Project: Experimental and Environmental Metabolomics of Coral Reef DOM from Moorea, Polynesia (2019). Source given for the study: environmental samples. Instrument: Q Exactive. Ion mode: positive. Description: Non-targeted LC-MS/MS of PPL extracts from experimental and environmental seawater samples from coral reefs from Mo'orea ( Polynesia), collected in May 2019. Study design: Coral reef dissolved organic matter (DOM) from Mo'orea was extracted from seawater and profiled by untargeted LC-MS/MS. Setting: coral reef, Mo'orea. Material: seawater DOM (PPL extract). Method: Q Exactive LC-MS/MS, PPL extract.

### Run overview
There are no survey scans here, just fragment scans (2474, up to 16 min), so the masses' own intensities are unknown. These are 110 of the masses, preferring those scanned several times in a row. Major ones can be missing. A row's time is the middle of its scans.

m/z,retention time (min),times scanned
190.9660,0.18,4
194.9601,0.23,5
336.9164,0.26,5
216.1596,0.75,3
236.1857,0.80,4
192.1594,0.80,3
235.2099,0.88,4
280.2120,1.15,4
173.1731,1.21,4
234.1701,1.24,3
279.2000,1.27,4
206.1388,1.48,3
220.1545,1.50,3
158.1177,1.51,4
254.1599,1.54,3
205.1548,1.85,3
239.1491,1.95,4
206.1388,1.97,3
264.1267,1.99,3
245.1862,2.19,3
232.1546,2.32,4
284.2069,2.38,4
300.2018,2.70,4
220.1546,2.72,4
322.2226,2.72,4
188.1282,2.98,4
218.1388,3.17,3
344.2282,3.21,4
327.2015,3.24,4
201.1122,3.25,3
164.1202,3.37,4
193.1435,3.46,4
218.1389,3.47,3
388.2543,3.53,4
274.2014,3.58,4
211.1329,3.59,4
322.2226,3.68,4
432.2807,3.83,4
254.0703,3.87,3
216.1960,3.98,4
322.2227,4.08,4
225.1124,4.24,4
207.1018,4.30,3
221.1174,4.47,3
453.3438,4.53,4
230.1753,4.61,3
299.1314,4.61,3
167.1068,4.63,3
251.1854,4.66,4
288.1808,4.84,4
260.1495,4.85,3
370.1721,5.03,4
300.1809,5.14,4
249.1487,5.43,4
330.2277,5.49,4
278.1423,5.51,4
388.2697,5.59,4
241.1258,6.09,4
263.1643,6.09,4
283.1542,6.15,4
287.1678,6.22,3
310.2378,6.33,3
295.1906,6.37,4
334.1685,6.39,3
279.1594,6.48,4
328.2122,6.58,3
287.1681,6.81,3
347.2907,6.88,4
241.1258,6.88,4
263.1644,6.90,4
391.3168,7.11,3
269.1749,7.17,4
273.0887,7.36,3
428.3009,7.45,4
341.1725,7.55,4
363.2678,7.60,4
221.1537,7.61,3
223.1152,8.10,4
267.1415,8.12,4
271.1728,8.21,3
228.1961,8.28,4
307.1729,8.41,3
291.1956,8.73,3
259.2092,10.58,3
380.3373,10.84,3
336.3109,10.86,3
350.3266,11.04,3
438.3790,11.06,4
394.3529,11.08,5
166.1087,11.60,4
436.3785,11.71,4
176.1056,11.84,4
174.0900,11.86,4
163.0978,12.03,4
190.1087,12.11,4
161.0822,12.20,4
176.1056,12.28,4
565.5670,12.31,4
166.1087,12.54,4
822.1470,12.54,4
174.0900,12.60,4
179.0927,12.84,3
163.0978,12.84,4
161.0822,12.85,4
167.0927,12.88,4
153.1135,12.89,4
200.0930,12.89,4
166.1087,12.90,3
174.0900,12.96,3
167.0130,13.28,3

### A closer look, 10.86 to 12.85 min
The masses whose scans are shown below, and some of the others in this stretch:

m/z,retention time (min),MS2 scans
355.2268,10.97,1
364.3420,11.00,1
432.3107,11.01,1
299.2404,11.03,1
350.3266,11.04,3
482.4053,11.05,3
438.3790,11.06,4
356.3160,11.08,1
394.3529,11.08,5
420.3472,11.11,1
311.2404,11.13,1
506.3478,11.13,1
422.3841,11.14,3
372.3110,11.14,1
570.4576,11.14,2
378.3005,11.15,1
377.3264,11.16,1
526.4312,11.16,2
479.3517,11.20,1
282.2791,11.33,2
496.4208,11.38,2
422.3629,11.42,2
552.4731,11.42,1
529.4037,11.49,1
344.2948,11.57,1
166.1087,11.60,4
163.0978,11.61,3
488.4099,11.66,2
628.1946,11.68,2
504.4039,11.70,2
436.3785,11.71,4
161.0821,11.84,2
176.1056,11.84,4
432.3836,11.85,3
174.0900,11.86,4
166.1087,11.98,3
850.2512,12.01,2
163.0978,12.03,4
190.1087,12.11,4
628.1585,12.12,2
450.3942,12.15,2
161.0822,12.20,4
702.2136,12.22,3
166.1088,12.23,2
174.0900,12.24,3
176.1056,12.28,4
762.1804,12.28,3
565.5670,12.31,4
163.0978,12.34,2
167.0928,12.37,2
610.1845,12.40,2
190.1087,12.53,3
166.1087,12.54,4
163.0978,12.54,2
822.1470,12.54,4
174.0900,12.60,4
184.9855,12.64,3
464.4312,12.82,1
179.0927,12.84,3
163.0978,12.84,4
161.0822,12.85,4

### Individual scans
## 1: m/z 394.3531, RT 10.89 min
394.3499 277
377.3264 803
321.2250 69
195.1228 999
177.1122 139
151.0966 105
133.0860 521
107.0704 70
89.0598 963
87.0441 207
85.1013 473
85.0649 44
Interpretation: C21H48NO5+; most likely C21H44O5 as [M+NH4]+. No structure assigned. Estimated probability 0.99. Class: Organooxygen compounds.
Candidates for C21H44O5 [M+NH4]+, with the chance of each: 2-[2-[2-(2-tridecoxyethoxy)ethoxy]ethoxy]ethanol, CCCCCCCCCCCCCOCCOCCOCCOCCO 0.39; 2-[2-[2-[2-(11-methyldodecoxy)ethoxy]ethoxy]ethoxy]ethanol, CC(C)CCCCCCCCCCOCCOCCOCCOCCO 0.11; CCCCCCCCCC(C)CCOCCOCCOCCOCCO (in silico) 0.03; other 0.47
Annotated peaks: 394.3499 C21H48NO5+ (precursor); 377.3264 C21H45O5+ (loss of NH3); 195.1228 C8H19O5+ (loss of C13H29N); 151.0966 C6H15O4+; 107.0704 C4H11O3+; 87.0441 C4H7O2+; 85.1013 C6H13+; 85.0649 C5H9O+

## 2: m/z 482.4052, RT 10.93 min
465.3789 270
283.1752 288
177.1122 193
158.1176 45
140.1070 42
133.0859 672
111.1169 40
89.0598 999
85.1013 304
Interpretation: C25H56NO7+; most likely C25H52O7 as [M+NH4]+. No structure assigned. Estimated probability 0.98. Class: Organooxygen compounds.
Annotated peaks: 465.3789 C25H53O7+ (loss of NH3); 283.1752 C12H27O7+ (loss of C13H29N); 158.1176 C8H16NO2+; 111.1169 C8H15+; 85.1013 C6H13+

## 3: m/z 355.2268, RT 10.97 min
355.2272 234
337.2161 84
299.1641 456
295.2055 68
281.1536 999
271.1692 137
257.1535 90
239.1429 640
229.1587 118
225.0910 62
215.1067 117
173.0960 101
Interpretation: Ion formula C23H31O3+; adduct and structure open. Estimated probability 1.00.
Annotated peaks: 355.2272 C23H31O3+ (precursor); 337.2161 C23H29O2+ (loss of H2O); 299.1641 C19H23O3+ (loss of C4H8); 295.2055 C21H27O+ (loss of C2H4O2); 281.1536 C19H21O2+ (loss of C4H10O); 271.1692 C18H23O2+ (loss of C5H8O); 257.1535 C17H21O2+ (loss of C6H10O); 239.1429 C17H19O+ (loss of C6H12O2); 229.1587 C16H21O+ (loss of C7H10O2); 225.0910 C15H13O2+ (loss of C8H18O); 215.1067 C14H15O2+ (loss of C9H16O); 173.0960 C12H13O+ (loss of C11H18O2)

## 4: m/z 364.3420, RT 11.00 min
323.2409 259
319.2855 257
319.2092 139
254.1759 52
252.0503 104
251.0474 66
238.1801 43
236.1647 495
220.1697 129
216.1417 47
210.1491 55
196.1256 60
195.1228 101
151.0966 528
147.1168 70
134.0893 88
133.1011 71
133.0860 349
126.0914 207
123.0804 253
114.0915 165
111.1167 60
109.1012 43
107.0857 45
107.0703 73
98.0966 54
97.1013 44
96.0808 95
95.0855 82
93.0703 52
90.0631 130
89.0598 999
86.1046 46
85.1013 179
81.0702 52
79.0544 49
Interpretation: Ion formula C20H46NO4+; adduct and structure open. Estimated probability 0.94. Class: Organooxygen compounds.
Annotated peaks: 319.2855 C18H39O4+ (loss of C2H7N); 151.0966 C6H15O4+; 147.1168 C11H15+; 133.1011 C10H13+; 123.0804 C8H11O+; 111.1167 C8H15+; 109.1012 C8H13+; 107.0857 C8H11+; 107.0703 C4H11O3+; 97.1013 C7H13+; 95.0855 C7H11+; 93.0703 C7H9+; 85.1013 C6H13+; 81.0702 C6H9+; 79.0544 C6H7+

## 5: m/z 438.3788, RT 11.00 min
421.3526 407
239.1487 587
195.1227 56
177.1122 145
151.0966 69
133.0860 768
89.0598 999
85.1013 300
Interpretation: C23H52NO6+; most likely C23H48O6 as [M+NH4]+. No structure assigned. Estimated probability 0.98. Class: Organooxygen compounds.
Annotated peaks: 421.3526 C23H49O6+ (loss of NH3); 239.1487 C10H23O6+ (loss of C13H29N); 195.1227 C8H19O5+; 151.0966 C6H15O4+; 85.1013 C6H13+

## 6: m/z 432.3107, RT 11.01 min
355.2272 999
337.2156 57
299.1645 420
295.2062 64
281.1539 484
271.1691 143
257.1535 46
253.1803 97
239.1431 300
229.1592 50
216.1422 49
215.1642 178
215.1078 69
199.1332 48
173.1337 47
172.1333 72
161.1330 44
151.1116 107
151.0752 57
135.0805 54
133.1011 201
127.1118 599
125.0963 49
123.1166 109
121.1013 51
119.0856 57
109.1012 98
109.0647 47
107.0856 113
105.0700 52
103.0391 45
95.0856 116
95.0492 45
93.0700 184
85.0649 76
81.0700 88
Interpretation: Ion formula C26H42NO4+; adduct and structure open. Estimated probability 0.96.
Annotated peaks: 355.2272 C23H31O3+; 337.2156 C23H29O2+; 271.1691 C18H23O2+ (loss of C8H19NO2); 257.1535 C17H21O2+ (loss of C9H21NO2); 253.1803 C15H25O3+ (loss of C11H17NO); 229.1592 C16H21O+; 215.1642 C12H23O3+; 215.1078 C14H15O2+; 199.1332 C11H19O3+; 172.1333 C9H18NO2+; 161.1330 C12H17+; 151.1116 C10H15O+; 151.0752 C9H11O2+; 135.0805 C9H11O+; 133.1011 C10H13+; 127.1118 C8H15O+; 125.0963 C8H13O+; 123.1166 C9H15+; 121.1013 C9H13+; 119.0856 C9H11+; 109.1012 C8H13+; 109.0647 C7H9O+; 107.0856 C8H11+; 105.0700 C8H9+; 103.0391 C4H7O3+; 95.0856 C7H11+; 95.0492 C6H7O+; 93.0700 C7H9+; 85.0649 C5H9O+; 81.0700 C6H9+

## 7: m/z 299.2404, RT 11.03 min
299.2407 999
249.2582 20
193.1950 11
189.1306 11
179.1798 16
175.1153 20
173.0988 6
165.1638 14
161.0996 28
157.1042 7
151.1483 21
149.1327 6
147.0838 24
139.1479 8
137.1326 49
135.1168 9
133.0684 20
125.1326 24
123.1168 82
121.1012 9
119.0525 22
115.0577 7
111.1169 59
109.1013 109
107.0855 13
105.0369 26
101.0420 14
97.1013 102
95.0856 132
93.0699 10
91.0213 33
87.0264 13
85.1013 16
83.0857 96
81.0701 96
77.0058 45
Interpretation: C18H35OS+; most likely C18H34OS as [M+H]+. No structure assigned. Estimated probability 0.91.
Annotated peaks: 299.2407 C18H35OS+ (precursor); 249.2582 C18H33+ (loss of H2OS); 193.1950 C14H25+ (loss of C4H10OS); 189.1306 C10H21OS+ (loss of C8H14); 179.1798 C13H23+ (loss of C5H12OS); 175.1153 C9H19OS+ (loss of C9H16); 173.0988 C9H17OS+ (loss of C9H18); 165.1638 C12H21+ (loss of C6H14OS); 161.0996 C8H17OS+ (loss of C10H18); 157.1042 C9H17S+ (loss of C9H18O); 151.1483 C11H19+ (loss of C7H16OS); 149.1327 C11H17+; 147.0838 C7H15OS+ (loss of C11H20); 139.1479 C10H19+ (loss of C8H16OS); 137.1326 C10H17+ (loss of C8H18OS); 135.1168 C10H15+; 133.0684 C6H13OS+ (loss of C12H22); 125.1326 C9H17+ (loss of C9H18OS); 123.1168 C9H15+ (loss of C9H20OS); 121.1012 C9H13+; 119.0525 C5H11OS+ (loss of C13H24); 115.0577 C6H11S+ (loss of C12H24O); 111.1169 C8H15+ (loss of C10H20OS); 109.1013 C8H13+ (loss of C10H22OS); 107.0855 C8H11+; 105.0369 C4H9OS+ (loss of C14H26); 101.0420 C5H9S+ (loss of C13H26O); 97.1013 C7H13+; 95.0856 C7H11+; 93.0699 C7H9+; 91.0213 C3H7OS+; 87.0264 C4H7S+; 85.1013 C6H13+; 83.0857 C6H11+; 81.0701 C6H9+; 77.0058 C2H5OS+

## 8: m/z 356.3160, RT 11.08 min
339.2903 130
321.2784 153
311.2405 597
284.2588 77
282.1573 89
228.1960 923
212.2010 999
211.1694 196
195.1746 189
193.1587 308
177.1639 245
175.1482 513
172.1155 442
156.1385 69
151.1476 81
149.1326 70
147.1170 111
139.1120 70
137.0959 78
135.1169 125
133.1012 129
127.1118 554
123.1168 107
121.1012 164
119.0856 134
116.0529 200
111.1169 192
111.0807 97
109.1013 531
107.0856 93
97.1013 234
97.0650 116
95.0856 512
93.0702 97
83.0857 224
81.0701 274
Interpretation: Ion formula C21H42NO3+; adduct and structure open. Estimated probability 0.94.
Annotated peaks: 339.2903 C21H39O3+ (loss of NH3); 321.2784 C21H37O2+ (loss of H2O + NH3); 284.2588 C17H34NO2+ (loss of C4H8O); 228.1960 C13H26NO2+ (loss of C8H16O); 212.2010 C13H26NO+ (loss of C8H16O2); 211.1694 C13H23O2+ (loss of C8H19NO); 195.1746 C13H23O+ (loss of C8H19NO2); 193.1587 C13H21O+; 177.1639 C13H21+; 175.1482 C13H19+; 156.1385 C9H18NO+; 151.1476 C11H19+; 149.1326 C11H17+; 147.1170 C11H15+; 139.1120 C9H15O+; 137.0959 C9H13O+; 135.1169 C10H15+; 133.1012 C10H13+; 127.1118 C8H15O+; 123.1168 C9H15+; 121.1012 C9H13+; 119.0856 C9H11+; 111.1169 C8H15+; 111.0807 C7H11O+; 109.1013 C8H13+; 107.0856 C8H11+; 97.1013 C7H13+; 97.0650 C6H9O+; 95.0856 C7H11+; 93.0702 C7H9+; 83.0857 C6H11+; 81.0701 C6H9+

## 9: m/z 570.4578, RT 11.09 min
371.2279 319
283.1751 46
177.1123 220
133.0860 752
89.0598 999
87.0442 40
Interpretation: C29H64NO9+; most likely C29H60O9 as [M+NH4]+. No structure assigned. Estimated probability 0.96. Class: Organooxygen compounds.
Candidates for C29H60O9 [M+NH4]+, with the chance of each: CCCCCCCCCCCC(C)OCCOCCOCCOCCOCCOCCOCCOCCO 0.26; CCCCCCCCCCCCCOCCOCCOCCOCCOCCOCCOCCOCCO 0.14; CCCCCCCCCCC(CC)OCCOCCOCCOCCOCCOCCOCCOCCO (in silico) 0.04; CCCCCCC(CCCCCC)OCCOCCOCCOCCOCCOCCOCCOCCO (in silico) 0.03; other 0.53
Annotated peaks: 371.2279 C16H35O9+ (loss of C13H29N); 283.1751 C12H27O7+; 177.1123 C8H17O4+; 133.0860 C6H13O3+; 89.0598 C4H9O2+; 87.0442 C4H7O2+

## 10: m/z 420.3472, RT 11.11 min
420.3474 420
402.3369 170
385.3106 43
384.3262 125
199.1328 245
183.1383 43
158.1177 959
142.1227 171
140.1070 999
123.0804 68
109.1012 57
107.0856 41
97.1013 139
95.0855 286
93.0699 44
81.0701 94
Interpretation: Ion formula C26H46NO3+; adduct and structure open. Estimated probability 1.00.
Annotated peaks: 420.3474 C26H46NO3+ (precursor); 402.3369 C26H44NO2+ (loss of H2O); 385.3106 C26H41O2+ (loss of H2O + NH3); 384.3262 C26H42NO+ (loss of 2 H2O); 199.1328 C11H19O3+; 183.1383 C11H19O2+; 158.1177 C8H16NO2+; 142.1227 C8H16NO+; 140.1070 C8H14NO+; 123.0804 C8H11O+; 109.1012 C8H13+; 107.0856 C8H11+; 97.1013 C7H13+; 95.0855 C7H11+; 93.0699 C7H9+; 81.0701 C6H9+

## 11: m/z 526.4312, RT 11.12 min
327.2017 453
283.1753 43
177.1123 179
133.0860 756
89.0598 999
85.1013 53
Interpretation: C27H60NO8+; most likely C27H56O8 as [M+NH4]+. No structure assigned. Estimated probability 0.99. Class: Organooxygen compounds.
Candidates for C27H56O8 [M+NH4]+, with the chance of each: CCCCCCCCCCCCCOCCOCCOCCOCCOCCOCCOCCO 0.19; CCCCCCCCCCCC(C)OCCOCCOCCOCCOCCOCCOCCO (in silico) 0.10; other 0.71
Annotated peaks: 327.2017 C14H31O8+ (loss of C13H29N); 283.1753 C12H27O7+; 85.1013 C6H13+

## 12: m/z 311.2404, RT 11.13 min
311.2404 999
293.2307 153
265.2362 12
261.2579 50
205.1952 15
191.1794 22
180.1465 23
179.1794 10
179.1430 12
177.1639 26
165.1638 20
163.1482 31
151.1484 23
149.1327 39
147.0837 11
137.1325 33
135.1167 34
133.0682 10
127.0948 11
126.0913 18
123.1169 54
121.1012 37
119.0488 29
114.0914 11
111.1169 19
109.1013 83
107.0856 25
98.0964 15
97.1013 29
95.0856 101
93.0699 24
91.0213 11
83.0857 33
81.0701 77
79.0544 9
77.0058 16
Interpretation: Ion formula probably C19H35OS+. Estimated probability 0.80.
Annotated peaks: 311.2404 C19H35OS+ (precursor); 293.2307 C19H33S+ (loss of H2O); 261.2579 C19H33+ (loss of H2OS); 205.1952 C15H25+ (loss of C4H10OS); 191.1794 C14H23+ (loss of C5H12OS); 179.1794 C13H23+ (loss of C6H12OS); 179.1430 C12H19O+ (loss of C7H16S); 177.1639 C13H21+ (loss of C6H14OS); 165.1638 C12H21+ (loss of C7H14OS); 163.1482 C12H19+ (loss of C7H16OS); 151.1484 C11H19+ (loss of C8H16OS); 149.1327 C11H17+ (loss of C8H18OS); 147.0837 C7H15OS+ (loss of C12H20); 137.1325 C10H17+ (loss of C9H18OS); 135.1167 C10H15+ (loss of C9H20OS); 133.0682 C6H13OS+ (loss of C13H22); 123.1169 C9H15+ (loss of C10H20OS); 121.1012 C9H13+ (loss of C10H22OS); 111.1169 C8H15+; 109.1013 C8H13+; 107.0856 C8H11+; 97.1013 C7H13+; 95.0856 C7H11+; 93.0699 C7H9+; 91.0213 C3H7OS+; 83.0857 C6H11+; 81.0701 C6H9+; 79.0544 C6H7+; 77.0058 C2H5OS+

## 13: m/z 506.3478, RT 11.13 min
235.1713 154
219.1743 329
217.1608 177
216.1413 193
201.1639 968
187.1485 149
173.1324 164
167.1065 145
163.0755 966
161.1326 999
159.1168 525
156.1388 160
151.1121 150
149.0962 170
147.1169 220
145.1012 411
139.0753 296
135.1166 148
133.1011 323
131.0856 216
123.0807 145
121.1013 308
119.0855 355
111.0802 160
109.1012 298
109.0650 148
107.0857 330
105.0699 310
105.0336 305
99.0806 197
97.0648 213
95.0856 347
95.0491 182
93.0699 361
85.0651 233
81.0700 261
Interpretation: Ion formula C29H48NO6+; adduct and structure open. Estimated probability 1.00.
Annotated peaks: 219.1743 C15H23O+; 201.1639 C15H21+; 187.1485 C14H19+; 173.1324 C13H17+; 167.1065 C10H15O2+; 163.0755 C10H11O2+; 161.1326 C12H17+; 159.1168 C12H15+; 156.1388 C9H18NO+; 151.1121 C10H15O+; 149.0962 C10H13O+; 147.1169 C11H15+; 145.1012 C11H13+; 139.0753 C8H11O2+; 135.1166 C10H15+; 133.1011 C10H13+; 131.0856 C10H11+; 123.0807 C8H11O+; 121.1013 C9H13+; 119.0855 C9H11+; 111.0802 C7H11O+; 109.1012 C8H13+; 109.0650 C7H9O+; 107.0857 C8H11+; 105.0699 C8H9+; 105.0336 C7H5O+; 99.0806 C6H11O+; 97.0648 C6H9O+; 95.0856 C7H11+; 95.0491 C6H7O+; 93.0699 C7H9+; 85.0651 C5H9O+; 81.0700 C6H9+

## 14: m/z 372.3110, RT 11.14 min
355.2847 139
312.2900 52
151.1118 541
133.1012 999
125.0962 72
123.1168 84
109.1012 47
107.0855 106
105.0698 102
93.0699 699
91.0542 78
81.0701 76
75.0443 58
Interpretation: Ion formula C21H42NO4+; adduct and structure open. Estimated probability 1.00.
Annotated peaks: 355.2847 C21H39O4+ (loss of NH3); 312.2900 C19H38NO2+ (loss of C2H4O2); 151.1118 C10H15O+; 133.1012 C10H13+; 125.0962 C8H13O+; 123.1168 C9H15+; 109.1012 C8H13+; 107.0855 C8H11+; 105.0698 C8H9+; 93.0699 C7H9+; 91.0542 C7H7+; 81.0701 C6H9+; 75.0443 C3H7O2+

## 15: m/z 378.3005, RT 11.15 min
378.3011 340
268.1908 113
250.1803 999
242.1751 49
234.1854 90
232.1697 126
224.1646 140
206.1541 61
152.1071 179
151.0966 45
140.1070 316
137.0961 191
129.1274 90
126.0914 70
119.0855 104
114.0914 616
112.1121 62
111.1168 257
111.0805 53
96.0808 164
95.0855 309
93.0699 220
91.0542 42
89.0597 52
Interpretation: Ion formula C23H40NO3+; adduct and structure open. Estimated probability 0.97.
Annotated peaks: 378.3011 C23H40NO3+ (precursor); 268.1908 C15H26NO3+ (loss of C8H14); 250.1803 C15H24NO2+ (loss of C8H16O); 242.1751 C13H24NO3+ (loss of C10H16); 234.1854 C15H24NO+ (loss of C8H16O2); 232.1697 C15H22NO+ (loss of C8H18O2); 224.1646 C13H22NO2+ (loss of C10H18O); 206.1541 C13H20NO+ (loss of C10H20O2); 152.1071 C9H14NO+; 140.1070 C8H14NO+; 137.0961 C9H13O+; 129.1274 C8H17O+; 126.0914 C7H12NO+; 119.0855 C9H11+; 114.0914 C6H12NO+; 112.1121 C7H14N+; 111.1168 C8H15+; 111.0805 C7H11O+; 96.0808 C6H10N+; 95.0855 C7H11+; 93.0699 C7H9+; 91.0542 C7H7+

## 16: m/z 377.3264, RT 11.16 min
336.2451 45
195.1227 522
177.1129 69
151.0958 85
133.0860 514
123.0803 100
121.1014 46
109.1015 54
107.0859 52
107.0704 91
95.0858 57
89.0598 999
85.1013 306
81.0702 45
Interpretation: This mass peaks at the same time as that of scan 1, and together they fit one molecule, C21H44O5, as [M+NH4]+ there and [M+H]+ here. Tentatively 2-[2-[2-(2-tridecoxyethoxy)ethoxy]ethoxy]ethanol, CCCCCCCCCCCCCOCCOCCOCCOCCO or a related isomer (C21H44O5, [M+H]+). Estimated probability 0.61. Class: Organooxygen compounds.
Annotated peaks: 195.1227 C8H19O5+ (loss of C13H26); 151.0958 C6H15O4+; 123.0803 C8H11O+; 121.1014 C9H13+; 109.1015 C8H13+; 107.0859 C8H11+; 107.0704 C4H11O3+; 95.0858 C7H11+; 85.1013 C6H13+; 81.0702 C6H9+

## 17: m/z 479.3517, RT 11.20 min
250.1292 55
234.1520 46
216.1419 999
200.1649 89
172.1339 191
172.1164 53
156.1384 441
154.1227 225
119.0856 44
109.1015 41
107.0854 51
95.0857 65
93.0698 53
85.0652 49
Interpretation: By mass alone: 172.1339 C9H18NO2+, 156.1384 C9H18NO+, 154.1227 C9H16NO+, 107.0854 C8H11+, 95.0857 C7H11+, 93.0698 C7H9+. Tentative formulas, best first: C24H51N2O5S+, score 0.12. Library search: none.

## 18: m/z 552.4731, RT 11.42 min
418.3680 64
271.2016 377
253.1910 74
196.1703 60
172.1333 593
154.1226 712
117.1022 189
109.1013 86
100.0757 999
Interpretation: Ion formula C32H62N3O4+; adduct and structure open. This ion alone may not settle the call. Estimated probability 0.90.
Annotated peaks: 418.3680 C27H48NO2+ (loss of C5H14N2O2); 271.2016 C14H27N2O3+; 253.1910 C14H25N2O2+; 196.1703 C12H22NO+; 172.1333 C9H18NO2+; 154.1226 C9H16NO+; 117.1022 C5H13N2O+; 109.1013 C8H13+; 100.0757 C5H10NO+

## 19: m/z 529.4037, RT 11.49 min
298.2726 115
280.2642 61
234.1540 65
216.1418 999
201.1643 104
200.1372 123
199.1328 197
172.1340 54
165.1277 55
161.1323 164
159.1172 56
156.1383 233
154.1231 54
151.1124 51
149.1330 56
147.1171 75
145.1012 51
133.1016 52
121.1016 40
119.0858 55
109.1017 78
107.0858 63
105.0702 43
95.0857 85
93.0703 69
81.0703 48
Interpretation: Tentative formulas, best first: C29H57N2O4S+, score 0.69. If right, neutral C29H56N2O4S, [M+H]+. If C29H57N2O4S+: peaks explained: 280.2642 C18H34NO+, 216.1418 C11H22NOS+, 201.1643 C15H21+, 199.1328 C11H19O3+, 172.1340 C9H18NO2+, 165.1277 C11H17O+, 161.1323 C12H17+, 159.1172 C12H15+, 156.1383 C9H18NO+, 154.1231 C9H16NO+, 151.1124 C10H15O+, 149.1330 C11H17+, 147.1171 C11H15+, 145.1012 C11H13+, 133.1016 C10H13+, 121.1016 C9H13+, 119.0858 C9H11+, 109.1017 C8H13+, 107.0858 C8H11+, 105.0702 C8H9+, 95.0857 C7H11+, 93.0703 C7H9+, 81.0703 C6H9+. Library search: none.

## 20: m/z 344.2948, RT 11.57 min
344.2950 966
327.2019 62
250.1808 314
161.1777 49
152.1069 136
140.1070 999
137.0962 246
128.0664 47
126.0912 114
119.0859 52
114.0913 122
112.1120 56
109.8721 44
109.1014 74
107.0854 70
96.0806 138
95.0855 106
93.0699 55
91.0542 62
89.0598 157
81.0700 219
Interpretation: Ion formula probably C23H38NO+. Estimated probability 0.73.
Candidates for C23H37NO [M+H]+, with the chance of each: CC(C)=CCCC(C)=CCCC(C)=CCCC(C)=CC1=NC(C)CO1 0.24; other 0.76
Annotated peaks: 344.2950 C23H38NO+ (precursor); 152.1069 C9H14NO+ (loss of C14H24); 140.1070 C8H14NO+; 137.0962 C9H13O+; 126.0912 C7H12NO+; 119.0859 C9H11+; 114.0913 C6H12NO+; 112.1120 C7H14N+; 109.1014 C8H13+; 107.0854 C8H11+; 96.0806 C6H10N+; 95.0855 C7H11+; 93.0699 C7H9+; 91.0542 C7H7+; 81.0700 C6H9+

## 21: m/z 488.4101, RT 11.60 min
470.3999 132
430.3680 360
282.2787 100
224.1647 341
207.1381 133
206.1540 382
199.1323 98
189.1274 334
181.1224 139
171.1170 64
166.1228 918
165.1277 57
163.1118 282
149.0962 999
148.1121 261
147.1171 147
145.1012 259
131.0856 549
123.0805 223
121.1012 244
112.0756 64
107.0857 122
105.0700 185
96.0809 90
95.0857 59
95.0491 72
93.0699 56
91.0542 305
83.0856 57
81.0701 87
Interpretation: C31H54NO3+; most likely C31H53NO3 as [M+H]+. No structure assigned. Estimated probability 0.86.
Annotated peaks: 470.3999 C31H52NO2+ (loss of H2O); 430.3680 C28H48NO2+ (loss of C3H6O); 282.2787 C18H36NO+; 224.1647 C13H22NO2+; 207.1381 C13H19O2+; 206.1540 C13H20NO+; 199.1323 C11H19O3+; 189.1274 C13H17O+; 181.1224 C11H17O2+; 171.1170 C13H15+; 166.1228 C10H16NO+; 165.1277 C11H17O+; 163.1118 C11H15O+; 149.0962 C10H13O+; 148.1121 C10H14N+; 147.1171 C11H15+; 145.1012 C11H13+; 131.0856 C10H11+; 123.0805 C8H11O+; 121.1012 C9H13+; 112.0756 C6H10NO+; 107.0857 C8H11+; 105.0700 C8H9+; 96.0809 C6H10N+; 95.0857 C7H11+; 95.0491 C6H7O+; 93.0699 C7H9+; 91.0542 C7H7+; 83.0856 C6H11+; 81.0701 C6H9+

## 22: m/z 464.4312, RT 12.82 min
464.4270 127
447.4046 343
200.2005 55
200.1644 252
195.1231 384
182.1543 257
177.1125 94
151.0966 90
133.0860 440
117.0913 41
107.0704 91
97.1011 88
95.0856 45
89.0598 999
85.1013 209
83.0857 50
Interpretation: Ion formula C26H58NO5+; adduct and structure open. Estimated probability 0.99.
Annotated peaks: 464.4270 C26H58NO5+ (precursor); 447.4046 C26H55O5+ (loss of NH3); 200.2005 C12H26NO+; 200.1644 C11H22NO2+; 195.1231 C8H19O5+; 182.1543 C11H20NO+; 151.0966 C6H15O4+; 117.0913 C6H13O2+; 107.0704 C4H11O3+; 97.1011 C7H13+; 95.0856 C7H11+; 85.1013 C6H13+; 83.0857 C6H11+

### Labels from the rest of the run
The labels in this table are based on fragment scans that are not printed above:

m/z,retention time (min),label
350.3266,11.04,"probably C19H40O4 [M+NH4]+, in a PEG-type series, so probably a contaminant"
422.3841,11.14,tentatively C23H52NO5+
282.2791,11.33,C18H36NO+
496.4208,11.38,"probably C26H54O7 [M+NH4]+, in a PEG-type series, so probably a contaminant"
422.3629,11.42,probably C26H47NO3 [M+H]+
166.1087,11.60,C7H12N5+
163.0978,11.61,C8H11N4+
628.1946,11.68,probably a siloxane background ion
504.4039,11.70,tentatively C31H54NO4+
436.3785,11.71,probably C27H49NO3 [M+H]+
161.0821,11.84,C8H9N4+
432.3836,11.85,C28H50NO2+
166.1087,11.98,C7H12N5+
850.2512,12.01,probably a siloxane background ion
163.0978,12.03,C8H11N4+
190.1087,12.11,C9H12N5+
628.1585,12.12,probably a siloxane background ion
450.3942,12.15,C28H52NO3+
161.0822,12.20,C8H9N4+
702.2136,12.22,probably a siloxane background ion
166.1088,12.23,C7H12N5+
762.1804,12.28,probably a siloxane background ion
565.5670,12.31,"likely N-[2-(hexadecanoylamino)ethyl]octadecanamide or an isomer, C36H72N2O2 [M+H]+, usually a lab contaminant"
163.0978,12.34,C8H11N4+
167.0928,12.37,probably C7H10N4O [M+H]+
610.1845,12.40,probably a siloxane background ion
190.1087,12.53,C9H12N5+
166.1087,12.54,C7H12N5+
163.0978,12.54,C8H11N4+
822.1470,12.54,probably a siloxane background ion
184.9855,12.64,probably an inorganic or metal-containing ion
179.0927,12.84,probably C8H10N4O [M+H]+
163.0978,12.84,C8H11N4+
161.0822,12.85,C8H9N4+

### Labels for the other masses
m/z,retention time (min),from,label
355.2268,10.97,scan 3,C23H31O3+
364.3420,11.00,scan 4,"C20H46NO4+, in a PEG-type series, so probably a contaminant"
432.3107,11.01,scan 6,C26H42NO4+
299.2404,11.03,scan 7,probably C18H34OS [M+H]+
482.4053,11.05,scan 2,"probably C25H52O7 [M+NH4]+, in a PEG-type series, so probably a contaminant"
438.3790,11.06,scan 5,"probably C23H48O6 [M+NH4]+, in a PEG-type series, so probably a contaminant"
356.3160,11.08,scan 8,C21H42NO3+
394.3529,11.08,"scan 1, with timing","probably [M+NH4]+ of the molecule that gives 377.3264 (C21H44O5), usually a lab contaminant"
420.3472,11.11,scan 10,C26H46NO3+
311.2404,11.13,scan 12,tentatively C19H35OS+
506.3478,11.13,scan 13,C29H48NO6+
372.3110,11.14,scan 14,C21H42NO4+
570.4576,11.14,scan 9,"probably C29H60O9 [M+NH4]+, in a PEG-type series, so probably a contaminant"
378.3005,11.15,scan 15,C23H40NO3+
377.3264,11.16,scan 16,"tentatively 2-[2-[2-(2-tridecoxyethoxy)ethoxy]ethoxy]ethanol or an isomer, C21H44O5 [M+H]+, usually a lab contaminant"
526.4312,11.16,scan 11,"probably C27H56O8 [M+NH4]+, in a PEG-type series, so probably a contaminant"
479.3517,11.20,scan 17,unassigned
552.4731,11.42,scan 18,probably C32H62N3O4+
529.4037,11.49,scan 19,unassigned
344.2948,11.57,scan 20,tentatively C23H38NO+
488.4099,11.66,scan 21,probably C31H53NO3 [M+H]+
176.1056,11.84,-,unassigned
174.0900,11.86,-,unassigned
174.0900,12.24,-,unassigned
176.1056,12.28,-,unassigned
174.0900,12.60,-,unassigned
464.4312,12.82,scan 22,C26H58NO5+

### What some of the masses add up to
- At 11.16 min, 2 masses probably come from one molecule, tentatively 2-[2-[2-(2-tridecoxyethoxy)ethoxy]ethoxy]ethanol or an isomer (C21H44O5), usually a lab contaminant: 377.3264 [M+H]+ and 394.3529 [M+NH4]+.